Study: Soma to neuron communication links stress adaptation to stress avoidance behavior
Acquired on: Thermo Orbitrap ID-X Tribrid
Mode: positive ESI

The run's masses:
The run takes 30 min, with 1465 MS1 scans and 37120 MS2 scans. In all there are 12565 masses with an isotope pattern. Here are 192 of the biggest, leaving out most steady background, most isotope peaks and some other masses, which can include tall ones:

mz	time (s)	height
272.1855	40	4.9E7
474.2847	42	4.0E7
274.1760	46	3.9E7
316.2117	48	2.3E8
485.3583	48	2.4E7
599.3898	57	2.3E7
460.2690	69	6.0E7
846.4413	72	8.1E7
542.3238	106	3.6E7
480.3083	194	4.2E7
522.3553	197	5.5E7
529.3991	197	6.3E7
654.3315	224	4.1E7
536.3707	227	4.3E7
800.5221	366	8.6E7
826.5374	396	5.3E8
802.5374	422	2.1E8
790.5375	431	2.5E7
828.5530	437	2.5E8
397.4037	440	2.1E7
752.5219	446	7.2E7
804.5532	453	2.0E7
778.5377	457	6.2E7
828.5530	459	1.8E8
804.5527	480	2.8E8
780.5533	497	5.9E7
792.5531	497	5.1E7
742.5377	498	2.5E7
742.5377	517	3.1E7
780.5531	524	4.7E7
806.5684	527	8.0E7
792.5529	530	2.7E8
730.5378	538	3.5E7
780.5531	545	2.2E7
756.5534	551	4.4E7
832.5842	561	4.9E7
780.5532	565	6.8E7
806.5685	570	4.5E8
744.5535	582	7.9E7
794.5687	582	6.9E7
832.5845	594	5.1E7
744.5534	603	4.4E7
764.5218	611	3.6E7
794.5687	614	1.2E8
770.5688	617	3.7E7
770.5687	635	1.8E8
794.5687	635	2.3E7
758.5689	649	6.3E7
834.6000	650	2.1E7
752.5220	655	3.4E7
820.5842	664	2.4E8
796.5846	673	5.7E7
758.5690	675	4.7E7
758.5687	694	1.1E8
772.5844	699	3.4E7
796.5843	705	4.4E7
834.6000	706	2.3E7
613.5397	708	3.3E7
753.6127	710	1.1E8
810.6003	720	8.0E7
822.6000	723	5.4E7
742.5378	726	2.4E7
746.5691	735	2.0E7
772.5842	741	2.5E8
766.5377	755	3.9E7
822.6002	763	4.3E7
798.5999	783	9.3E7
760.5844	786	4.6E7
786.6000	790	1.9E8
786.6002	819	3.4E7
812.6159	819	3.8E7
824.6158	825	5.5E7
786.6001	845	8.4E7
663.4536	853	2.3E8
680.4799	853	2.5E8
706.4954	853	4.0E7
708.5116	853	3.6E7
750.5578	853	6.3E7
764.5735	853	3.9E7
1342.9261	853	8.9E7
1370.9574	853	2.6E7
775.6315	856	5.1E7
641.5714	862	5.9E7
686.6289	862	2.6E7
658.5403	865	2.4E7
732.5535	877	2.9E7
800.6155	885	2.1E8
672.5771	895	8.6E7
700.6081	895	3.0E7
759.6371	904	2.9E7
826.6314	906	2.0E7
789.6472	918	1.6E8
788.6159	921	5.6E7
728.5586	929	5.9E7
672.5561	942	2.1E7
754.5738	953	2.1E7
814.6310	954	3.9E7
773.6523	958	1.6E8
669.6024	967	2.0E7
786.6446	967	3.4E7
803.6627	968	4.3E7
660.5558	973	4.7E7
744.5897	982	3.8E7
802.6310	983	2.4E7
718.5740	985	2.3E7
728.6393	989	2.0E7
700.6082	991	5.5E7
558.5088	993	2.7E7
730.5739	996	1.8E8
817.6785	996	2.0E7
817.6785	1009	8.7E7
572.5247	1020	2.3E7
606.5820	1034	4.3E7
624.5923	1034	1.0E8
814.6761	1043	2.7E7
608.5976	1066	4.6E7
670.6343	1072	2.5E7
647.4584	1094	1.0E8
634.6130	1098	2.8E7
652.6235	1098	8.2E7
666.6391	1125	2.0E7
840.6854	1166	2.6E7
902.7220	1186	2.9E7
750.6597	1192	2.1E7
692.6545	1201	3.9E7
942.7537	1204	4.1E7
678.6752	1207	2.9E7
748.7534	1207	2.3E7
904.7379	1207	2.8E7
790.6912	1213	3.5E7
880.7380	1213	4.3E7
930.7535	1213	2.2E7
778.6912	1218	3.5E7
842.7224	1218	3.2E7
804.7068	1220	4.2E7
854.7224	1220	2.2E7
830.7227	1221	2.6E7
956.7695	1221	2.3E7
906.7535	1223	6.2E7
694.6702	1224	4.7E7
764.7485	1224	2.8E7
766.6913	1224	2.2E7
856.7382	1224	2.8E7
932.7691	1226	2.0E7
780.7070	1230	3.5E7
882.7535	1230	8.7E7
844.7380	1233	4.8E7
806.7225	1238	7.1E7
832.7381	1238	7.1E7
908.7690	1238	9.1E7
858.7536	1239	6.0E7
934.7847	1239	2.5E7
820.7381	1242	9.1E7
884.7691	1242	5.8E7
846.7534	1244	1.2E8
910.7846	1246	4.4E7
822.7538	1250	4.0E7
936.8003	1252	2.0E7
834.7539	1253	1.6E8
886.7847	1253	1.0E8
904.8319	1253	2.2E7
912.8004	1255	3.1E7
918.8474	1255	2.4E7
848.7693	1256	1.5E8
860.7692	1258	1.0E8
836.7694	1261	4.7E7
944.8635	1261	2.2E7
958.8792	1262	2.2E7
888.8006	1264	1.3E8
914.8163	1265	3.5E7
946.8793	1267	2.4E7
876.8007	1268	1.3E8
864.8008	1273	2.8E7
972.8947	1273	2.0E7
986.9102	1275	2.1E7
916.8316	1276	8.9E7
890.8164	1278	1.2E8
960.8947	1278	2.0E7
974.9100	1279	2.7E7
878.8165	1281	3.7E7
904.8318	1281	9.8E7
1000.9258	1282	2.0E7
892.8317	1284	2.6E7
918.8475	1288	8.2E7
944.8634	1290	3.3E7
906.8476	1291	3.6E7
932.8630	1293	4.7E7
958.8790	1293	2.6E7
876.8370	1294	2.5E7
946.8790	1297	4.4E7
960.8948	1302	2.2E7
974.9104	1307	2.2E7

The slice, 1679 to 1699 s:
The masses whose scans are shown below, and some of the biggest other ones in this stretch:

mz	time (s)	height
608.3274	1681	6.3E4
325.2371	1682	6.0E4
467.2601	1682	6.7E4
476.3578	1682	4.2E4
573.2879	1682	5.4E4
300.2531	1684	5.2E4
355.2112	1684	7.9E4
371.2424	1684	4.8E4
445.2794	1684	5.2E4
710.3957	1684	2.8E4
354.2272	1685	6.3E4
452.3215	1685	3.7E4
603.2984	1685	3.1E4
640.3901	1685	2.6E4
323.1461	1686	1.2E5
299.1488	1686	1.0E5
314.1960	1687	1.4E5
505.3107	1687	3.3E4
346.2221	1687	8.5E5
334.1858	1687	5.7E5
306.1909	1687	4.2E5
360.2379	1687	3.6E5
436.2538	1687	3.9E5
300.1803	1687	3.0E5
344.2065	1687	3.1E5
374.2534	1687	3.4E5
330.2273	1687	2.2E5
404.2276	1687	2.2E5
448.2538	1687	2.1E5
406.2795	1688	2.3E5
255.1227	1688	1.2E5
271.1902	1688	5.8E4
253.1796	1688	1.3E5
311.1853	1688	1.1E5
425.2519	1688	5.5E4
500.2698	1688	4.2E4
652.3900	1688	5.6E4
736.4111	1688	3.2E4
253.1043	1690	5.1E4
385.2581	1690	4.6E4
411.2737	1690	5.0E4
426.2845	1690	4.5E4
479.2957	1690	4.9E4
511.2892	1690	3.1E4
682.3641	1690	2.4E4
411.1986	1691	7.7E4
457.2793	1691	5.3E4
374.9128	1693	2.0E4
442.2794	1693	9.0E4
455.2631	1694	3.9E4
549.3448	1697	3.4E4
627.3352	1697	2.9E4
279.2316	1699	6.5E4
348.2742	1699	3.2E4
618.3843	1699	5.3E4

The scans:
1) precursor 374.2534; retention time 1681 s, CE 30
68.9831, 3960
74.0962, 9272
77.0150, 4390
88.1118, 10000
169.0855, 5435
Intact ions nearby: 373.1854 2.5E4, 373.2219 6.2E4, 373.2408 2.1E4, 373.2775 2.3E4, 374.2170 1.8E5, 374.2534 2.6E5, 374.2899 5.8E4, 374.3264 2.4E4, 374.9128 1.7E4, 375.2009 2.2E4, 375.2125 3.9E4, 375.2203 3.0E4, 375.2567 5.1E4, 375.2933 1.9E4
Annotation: Best ion formula, uncertain: C19H36NO6+. Estimated probability 0.51. The spectrum may be mixed.
Assigned peaks:
169.0855 C9H13O3+
88.1118 C5H14N+
74.0962 C4H12N+

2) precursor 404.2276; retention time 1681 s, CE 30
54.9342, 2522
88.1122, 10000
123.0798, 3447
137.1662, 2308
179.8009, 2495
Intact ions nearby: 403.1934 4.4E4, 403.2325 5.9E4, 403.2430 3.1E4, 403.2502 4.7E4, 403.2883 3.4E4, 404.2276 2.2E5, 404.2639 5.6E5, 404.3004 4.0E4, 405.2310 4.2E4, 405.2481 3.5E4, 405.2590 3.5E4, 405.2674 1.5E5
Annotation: Best ion formula, uncertain: C19H34NO8+. Estimated probability 0.51. The spectrum may be mixed.
Assigned peaks:
123.0798 C8H11O+
88.1122 C5H14N+

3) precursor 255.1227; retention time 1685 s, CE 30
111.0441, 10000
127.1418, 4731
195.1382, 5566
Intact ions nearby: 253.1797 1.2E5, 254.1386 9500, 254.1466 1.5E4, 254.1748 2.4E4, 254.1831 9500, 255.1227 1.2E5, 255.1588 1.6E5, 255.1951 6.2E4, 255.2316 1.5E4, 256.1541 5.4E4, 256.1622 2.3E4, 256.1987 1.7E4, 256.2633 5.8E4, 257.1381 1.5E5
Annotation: Best ion formula, uncertain: C13H19O5+. A better scan would help confirm this. Estimated probability 0.86. The spectrum may be mixed.
Assigned peaks:
111.0441 C6H7O2+

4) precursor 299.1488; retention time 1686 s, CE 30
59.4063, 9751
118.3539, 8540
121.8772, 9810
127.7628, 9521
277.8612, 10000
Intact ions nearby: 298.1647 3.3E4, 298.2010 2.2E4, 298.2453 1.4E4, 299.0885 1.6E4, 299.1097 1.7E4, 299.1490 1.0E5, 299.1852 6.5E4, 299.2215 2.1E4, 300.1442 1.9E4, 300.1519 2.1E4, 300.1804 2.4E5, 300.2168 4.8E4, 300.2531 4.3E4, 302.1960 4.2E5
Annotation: Best ion formula, uncertain: C15H23O6+. Another ion of the same compound would help confirm this. Much of the strong signal is not assigned to this ion. The spectrum may be mixed.

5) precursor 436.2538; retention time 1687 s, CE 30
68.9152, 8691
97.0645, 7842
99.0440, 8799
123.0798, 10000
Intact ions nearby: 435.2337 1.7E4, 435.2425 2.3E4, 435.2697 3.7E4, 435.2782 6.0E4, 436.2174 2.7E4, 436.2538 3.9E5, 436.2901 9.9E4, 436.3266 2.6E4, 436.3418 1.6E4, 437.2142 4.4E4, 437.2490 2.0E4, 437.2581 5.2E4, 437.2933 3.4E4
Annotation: Best ion formula, uncertain: C20H38NO9+. The call may need more than this one scan. Estimated probability 0.65.
Assigned peaks:
123.0798 C8H11O+
99.0440 C5H7O2+
97.0645 C6H9O+

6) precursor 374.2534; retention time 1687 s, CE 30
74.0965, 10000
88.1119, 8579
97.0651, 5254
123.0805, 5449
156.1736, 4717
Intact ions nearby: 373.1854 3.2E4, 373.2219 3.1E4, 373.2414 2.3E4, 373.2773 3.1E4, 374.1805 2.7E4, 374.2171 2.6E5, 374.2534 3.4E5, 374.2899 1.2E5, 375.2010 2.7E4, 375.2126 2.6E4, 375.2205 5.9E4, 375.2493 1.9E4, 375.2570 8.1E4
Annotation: Best ion formula, uncertain: C19H36NO6+. A better scan would help confirm this. Estimated probability 0.85. The spectrum may be mixed.
Assigned peaks:
156.1736 C10H22N+
123.0805 C8H11O+
97.0651 C6H9O+
88.1119 C5H14N+
74.0965 C4H12N+

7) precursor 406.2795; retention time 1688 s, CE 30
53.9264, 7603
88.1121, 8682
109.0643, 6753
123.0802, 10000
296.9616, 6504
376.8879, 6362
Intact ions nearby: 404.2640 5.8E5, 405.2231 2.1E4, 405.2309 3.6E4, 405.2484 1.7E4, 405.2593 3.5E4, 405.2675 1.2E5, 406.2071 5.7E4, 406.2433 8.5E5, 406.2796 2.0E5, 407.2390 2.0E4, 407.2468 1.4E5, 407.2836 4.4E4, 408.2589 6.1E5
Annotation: Best ion formula, uncertain: C20H40NO7+. A better scan would help confirm this. Estimated probability 0.83. The spectrum may be mixed.
Assigned peaks:
123.0802 C8H11O+
109.0643 C7H9O+
88.1121 C5H14N+

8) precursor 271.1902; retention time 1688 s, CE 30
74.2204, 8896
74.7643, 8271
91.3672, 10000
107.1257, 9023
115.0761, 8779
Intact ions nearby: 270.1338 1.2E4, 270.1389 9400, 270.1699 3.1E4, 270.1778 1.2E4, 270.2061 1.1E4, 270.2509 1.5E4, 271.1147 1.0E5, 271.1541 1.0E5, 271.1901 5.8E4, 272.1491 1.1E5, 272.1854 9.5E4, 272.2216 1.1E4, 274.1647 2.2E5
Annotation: Best ion formula, uncertain: C15H27O4+. Another ion of the same compound would help confirm this. Much of the strong signal is not assigned to this ion. The spectrum may be mixed.

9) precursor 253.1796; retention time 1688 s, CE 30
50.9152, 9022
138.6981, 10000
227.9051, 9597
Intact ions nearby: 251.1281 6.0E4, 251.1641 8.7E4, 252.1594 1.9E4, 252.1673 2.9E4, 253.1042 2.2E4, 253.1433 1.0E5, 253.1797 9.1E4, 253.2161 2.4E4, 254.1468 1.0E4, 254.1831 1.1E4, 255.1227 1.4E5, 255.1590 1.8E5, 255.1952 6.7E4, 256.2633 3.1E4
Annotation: Ion formula C15H25O3+; adduct and structure open. A better scan would help confirm this. Much of the strong signal is not assigned to this ion. The spectrum may be mixed.

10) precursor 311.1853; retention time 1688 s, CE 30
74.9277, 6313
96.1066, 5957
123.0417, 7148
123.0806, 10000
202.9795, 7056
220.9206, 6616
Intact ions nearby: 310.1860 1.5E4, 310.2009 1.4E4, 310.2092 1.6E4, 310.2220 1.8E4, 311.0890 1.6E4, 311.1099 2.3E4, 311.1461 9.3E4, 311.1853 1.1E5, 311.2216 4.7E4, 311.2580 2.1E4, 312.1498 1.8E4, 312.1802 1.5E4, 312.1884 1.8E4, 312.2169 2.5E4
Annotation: Best ion formula, uncertain: C17H27O5+. Another ion of the same compound would help confirm this. Much of the strong signal is not assigned to this ion. The spectrum may be mixed.

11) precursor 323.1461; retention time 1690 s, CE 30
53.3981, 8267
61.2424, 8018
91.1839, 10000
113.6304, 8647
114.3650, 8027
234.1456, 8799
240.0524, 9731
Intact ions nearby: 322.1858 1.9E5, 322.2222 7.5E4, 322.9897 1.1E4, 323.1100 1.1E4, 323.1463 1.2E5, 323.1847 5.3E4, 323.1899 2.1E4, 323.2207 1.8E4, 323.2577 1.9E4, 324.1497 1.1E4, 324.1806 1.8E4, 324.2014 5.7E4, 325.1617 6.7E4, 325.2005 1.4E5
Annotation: Best ion formula, uncertain: C15H24NaO6+. Another ion of the same compound would help confirm this. Much of the strong signal is not assigned to this ion. The spectrum may be mixed.

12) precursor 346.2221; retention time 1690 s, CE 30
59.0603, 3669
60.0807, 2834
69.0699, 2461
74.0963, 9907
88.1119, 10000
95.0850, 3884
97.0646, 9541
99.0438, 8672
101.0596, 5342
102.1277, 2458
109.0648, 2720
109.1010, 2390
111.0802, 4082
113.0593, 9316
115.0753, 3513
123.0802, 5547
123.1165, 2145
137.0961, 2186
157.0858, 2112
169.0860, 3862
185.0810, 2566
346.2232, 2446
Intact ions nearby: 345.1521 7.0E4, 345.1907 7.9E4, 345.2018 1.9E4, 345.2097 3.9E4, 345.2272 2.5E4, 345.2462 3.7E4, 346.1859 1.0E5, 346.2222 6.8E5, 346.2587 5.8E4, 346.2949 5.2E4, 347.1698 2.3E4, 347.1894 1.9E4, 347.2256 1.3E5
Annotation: Best ion formula, uncertain: C17H32NO6+. A better scan would help confirm this. Estimated probability 0.88.
Assigned peaks:
346.2232 C17H32NO6+ precursor
185.0810 C9H13O4+
169.0860 C9H13O3+
157.0858 C8H13O3+
137.0961 C9H13O+
123.1165 C9H15+
123.0802 C8H11O+
115.0753 C6H11O2+
113.0593 C6H9O2+
111.0802 C7H11O+
109.1010 C8H13+
109.0648 C7H9O+
102.1277 C6H16N+
101.0596 C5H9O2+
99.0438 C5H7O2+
97.0646 C6H9O+
95.0850 C7H11+
88.1119 C5H14N+
74.0963 C4H12N+
69.0699 C5H9+
60.0807 C3H10N+

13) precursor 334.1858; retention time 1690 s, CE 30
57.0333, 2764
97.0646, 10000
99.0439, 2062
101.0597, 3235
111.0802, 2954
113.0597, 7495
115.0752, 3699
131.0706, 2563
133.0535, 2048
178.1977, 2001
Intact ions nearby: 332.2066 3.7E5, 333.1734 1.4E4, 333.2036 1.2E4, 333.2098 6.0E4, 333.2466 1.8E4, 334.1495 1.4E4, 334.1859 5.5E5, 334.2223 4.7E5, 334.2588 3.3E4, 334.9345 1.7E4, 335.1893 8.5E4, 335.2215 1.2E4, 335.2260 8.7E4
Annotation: Ion C15H28NO7+, likely [M+NH4]+ of C15H24O7; structure open. Estimated probability 0.79. The spectrum may be mixed.
Assigned peaks:
131.0706 C6H11O3+
115.0752 C6H11O2+
113.0597 C6H9O2+
111.0802 C7H11O+
101.0597 C5H9O2+
99.0439 C5H7O2+
97.0646 C6H9O+
57.0333 C3H5O+

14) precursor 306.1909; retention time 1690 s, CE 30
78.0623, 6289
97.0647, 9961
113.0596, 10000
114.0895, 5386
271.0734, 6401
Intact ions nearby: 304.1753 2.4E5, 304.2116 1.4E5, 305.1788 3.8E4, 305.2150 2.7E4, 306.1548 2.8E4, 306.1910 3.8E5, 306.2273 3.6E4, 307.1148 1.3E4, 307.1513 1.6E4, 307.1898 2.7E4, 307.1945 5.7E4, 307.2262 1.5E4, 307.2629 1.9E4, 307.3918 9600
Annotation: Best ion formula, uncertain: C14H28NO6+. Estimated probability 0.71.
Assigned peaks:
113.0596 C6H9O2+
97.0647 C6H9O+

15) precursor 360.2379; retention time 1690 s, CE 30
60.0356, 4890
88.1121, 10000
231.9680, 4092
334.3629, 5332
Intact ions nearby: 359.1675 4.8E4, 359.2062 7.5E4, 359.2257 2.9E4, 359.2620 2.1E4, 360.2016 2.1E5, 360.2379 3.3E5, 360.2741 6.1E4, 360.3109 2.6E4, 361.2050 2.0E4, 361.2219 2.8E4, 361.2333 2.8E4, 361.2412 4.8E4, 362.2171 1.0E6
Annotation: Best ion formula, uncertain: C18H34NO6+. Much of the strong signal is not assigned to this ion.

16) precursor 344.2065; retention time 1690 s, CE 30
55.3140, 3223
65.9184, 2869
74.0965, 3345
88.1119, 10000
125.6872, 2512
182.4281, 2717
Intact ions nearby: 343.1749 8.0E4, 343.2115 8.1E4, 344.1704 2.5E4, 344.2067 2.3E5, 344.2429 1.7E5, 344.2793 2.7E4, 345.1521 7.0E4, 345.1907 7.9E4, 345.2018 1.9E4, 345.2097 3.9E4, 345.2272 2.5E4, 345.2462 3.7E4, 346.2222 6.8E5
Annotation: Best ion formula, uncertain: C17H30NO6+. Estimated probability 0.89. The spectrum may be mixed.
Assigned peaks:
88.1119 C5H14N+
74.0965 C4H12N+

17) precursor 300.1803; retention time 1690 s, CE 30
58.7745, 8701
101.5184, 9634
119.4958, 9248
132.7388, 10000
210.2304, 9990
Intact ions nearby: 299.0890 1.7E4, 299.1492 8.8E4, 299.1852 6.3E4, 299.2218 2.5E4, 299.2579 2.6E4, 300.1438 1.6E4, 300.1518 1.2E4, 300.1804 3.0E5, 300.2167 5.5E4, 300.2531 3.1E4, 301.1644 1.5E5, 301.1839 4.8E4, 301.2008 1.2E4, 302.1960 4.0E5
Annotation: Best ion formula, uncertain: C15H26NO5+. A better scan would help confirm this. Much of the strong signal is not assigned to this ion.

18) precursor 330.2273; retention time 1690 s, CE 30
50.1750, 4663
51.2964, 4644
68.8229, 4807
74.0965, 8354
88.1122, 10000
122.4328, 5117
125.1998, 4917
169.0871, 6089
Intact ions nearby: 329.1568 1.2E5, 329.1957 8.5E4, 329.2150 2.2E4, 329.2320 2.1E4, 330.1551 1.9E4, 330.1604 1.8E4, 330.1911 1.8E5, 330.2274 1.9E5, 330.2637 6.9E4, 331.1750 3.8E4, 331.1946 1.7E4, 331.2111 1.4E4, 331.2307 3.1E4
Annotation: Ion formula C17H32NO5+; adduct and structure open. A better scan would help confirm this. The spectrum may be mixed.

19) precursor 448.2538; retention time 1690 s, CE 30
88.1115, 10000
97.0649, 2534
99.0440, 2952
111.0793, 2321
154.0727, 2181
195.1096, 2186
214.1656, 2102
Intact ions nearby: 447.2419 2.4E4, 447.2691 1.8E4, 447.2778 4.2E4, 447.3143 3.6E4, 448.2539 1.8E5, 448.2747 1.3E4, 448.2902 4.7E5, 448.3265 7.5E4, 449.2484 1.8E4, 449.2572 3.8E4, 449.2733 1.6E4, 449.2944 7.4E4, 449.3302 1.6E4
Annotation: Small ions: 99.0440 C5H7O2+, 97.0649 C6H9O+, 88.1115 C5H14N+. No formula scored well. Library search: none. The spectrum may be mixed.

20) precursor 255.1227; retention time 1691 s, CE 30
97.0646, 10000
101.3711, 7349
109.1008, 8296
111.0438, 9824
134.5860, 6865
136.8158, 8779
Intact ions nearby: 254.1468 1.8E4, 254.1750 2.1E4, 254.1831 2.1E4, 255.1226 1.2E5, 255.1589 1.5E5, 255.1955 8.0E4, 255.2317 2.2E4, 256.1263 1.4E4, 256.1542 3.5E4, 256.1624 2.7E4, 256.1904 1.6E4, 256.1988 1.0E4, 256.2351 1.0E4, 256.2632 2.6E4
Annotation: Best ion formula, uncertain: C13H19O5+. A better scan would help confirm this. Estimated probability 0.86. The spectrum may be mixed.
Assigned peaks:
111.0438 C6H7O2+
109.1008 C8H13+
97.0646 C6H9O+

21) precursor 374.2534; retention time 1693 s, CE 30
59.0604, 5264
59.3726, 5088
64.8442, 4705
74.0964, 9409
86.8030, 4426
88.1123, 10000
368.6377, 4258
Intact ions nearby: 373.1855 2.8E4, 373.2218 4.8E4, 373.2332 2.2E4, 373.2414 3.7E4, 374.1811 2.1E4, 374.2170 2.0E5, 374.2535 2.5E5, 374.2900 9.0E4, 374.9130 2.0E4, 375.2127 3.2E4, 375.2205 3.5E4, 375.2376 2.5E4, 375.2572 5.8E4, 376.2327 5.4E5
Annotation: Best ion formula, uncertain: C19H36NO6+. A better scan would help confirm this. Much of the strong signal is not assigned to this ion. The spectrum may be mixed.

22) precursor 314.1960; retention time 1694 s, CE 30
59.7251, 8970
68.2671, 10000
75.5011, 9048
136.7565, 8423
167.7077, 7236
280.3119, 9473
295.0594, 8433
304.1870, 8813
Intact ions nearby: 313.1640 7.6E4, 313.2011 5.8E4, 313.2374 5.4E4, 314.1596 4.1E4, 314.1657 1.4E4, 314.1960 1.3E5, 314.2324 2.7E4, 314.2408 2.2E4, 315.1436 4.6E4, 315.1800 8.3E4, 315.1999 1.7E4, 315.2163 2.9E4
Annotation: Best ion formula, uncertain: C16H28NO5+. Much of the strong signal is not assigned to this ion. The spectrum may be mixed.

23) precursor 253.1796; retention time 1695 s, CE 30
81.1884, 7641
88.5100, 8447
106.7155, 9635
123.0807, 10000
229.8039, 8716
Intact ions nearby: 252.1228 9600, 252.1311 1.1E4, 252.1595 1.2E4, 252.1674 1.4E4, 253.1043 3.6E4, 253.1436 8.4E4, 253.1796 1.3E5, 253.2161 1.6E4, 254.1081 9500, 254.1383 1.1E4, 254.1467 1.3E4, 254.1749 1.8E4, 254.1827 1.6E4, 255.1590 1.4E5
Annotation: Best ion formula, uncertain: C15H25O3+. A better scan would help confirm this. Much of the strong signal is not assigned to this ion. The spectrum may be mixed.

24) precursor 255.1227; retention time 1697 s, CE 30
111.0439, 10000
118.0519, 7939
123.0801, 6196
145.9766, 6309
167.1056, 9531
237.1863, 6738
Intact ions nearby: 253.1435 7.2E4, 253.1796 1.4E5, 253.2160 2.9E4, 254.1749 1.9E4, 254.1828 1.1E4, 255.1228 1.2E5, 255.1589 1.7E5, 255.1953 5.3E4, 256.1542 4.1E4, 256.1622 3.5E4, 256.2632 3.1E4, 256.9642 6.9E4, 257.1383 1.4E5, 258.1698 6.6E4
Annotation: Best ion formula, uncertain: C13H19O5+. A better scan would help confirm this. Estimated probability 0.71. The spectrum may be mixed.
Assigned peaks:
167.1056 C10H15O2+ loss of C3H4O3
123.0801 C8H11O+
111.0439 C6H7O2+

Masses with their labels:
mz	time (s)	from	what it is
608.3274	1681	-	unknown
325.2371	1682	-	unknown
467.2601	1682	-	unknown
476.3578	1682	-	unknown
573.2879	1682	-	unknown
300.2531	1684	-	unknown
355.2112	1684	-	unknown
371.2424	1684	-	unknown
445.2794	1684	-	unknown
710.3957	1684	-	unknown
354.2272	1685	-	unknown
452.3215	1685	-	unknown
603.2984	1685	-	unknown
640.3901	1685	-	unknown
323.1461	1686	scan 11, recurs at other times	tentatively C15H24NaO6+ (the spectrum may be mixed) (perhaps background, or a peak's tail)
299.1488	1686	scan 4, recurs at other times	tentatively C15H23O6+ (the spectrum may be mixed) (perhaps background, or a peak's tail)
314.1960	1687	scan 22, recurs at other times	tentatively C16H28NO5+ (the spectrum may be mixed) (perhaps background, or a peak's tail)
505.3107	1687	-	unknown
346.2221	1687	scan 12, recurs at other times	tentatively C17H32NO6+ (perhaps background, or a peak's tail)
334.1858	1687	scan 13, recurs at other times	probably C15H24O7 [M+NH4]+ (the spectrum may be mixed) (perhaps background, or a peak's tail)
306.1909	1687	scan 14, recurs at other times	tentatively C14H28NO6+ (perhaps background, or a peak's tail)
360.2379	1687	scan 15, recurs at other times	tentatively C18H34NO6+ (the spectrum may be mixed) (perhaps background, or a peak's tail)
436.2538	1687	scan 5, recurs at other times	tentatively C20H38NO9+ (perhaps background, or a peak's tail)
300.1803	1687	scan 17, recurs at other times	tentatively C15H26NO5+ (the spectrum may be mixed) (perhaps background, or a peak's tail)
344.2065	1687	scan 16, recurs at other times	tentatively C17H30NO6+ (the spectrum may be mixed) (perhaps background, or a peak's tail)
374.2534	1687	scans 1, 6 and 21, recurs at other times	tentatively C19H36NO6+ (the spectrum may be mixed) (perhaps background, or a peak's tail)
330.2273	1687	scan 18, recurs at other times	probably C17H32NO5+ (the spectrum may be mixed) (perhaps background, or a peak's tail)
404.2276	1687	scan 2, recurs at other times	tentatively C19H34NO8+ (the spectrum may be mixed) (perhaps background, or a peak's tail)
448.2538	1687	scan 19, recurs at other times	unknown (perhaps background, or a peak's tail)
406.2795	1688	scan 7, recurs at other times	tentatively C20H40NO7+ (the spectrum may be mixed) (perhaps background, or a peak's tail)
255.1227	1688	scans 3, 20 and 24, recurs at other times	tentatively C13H19O5+ (the spectrum may be mixed) (perhaps background, or a peak's tail)
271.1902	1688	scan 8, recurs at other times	tentatively C15H27O4+ (the spectrum may be mixed) (perhaps background, or a peak's tail)
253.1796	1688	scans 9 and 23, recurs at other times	probably C15H25O3+ (the spectrum may be mixed) (perhaps background, or a peak's tail)
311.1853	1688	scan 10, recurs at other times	tentatively C17H27O5+ (the spectrum may be mixed) (perhaps background, or a peak's tail)
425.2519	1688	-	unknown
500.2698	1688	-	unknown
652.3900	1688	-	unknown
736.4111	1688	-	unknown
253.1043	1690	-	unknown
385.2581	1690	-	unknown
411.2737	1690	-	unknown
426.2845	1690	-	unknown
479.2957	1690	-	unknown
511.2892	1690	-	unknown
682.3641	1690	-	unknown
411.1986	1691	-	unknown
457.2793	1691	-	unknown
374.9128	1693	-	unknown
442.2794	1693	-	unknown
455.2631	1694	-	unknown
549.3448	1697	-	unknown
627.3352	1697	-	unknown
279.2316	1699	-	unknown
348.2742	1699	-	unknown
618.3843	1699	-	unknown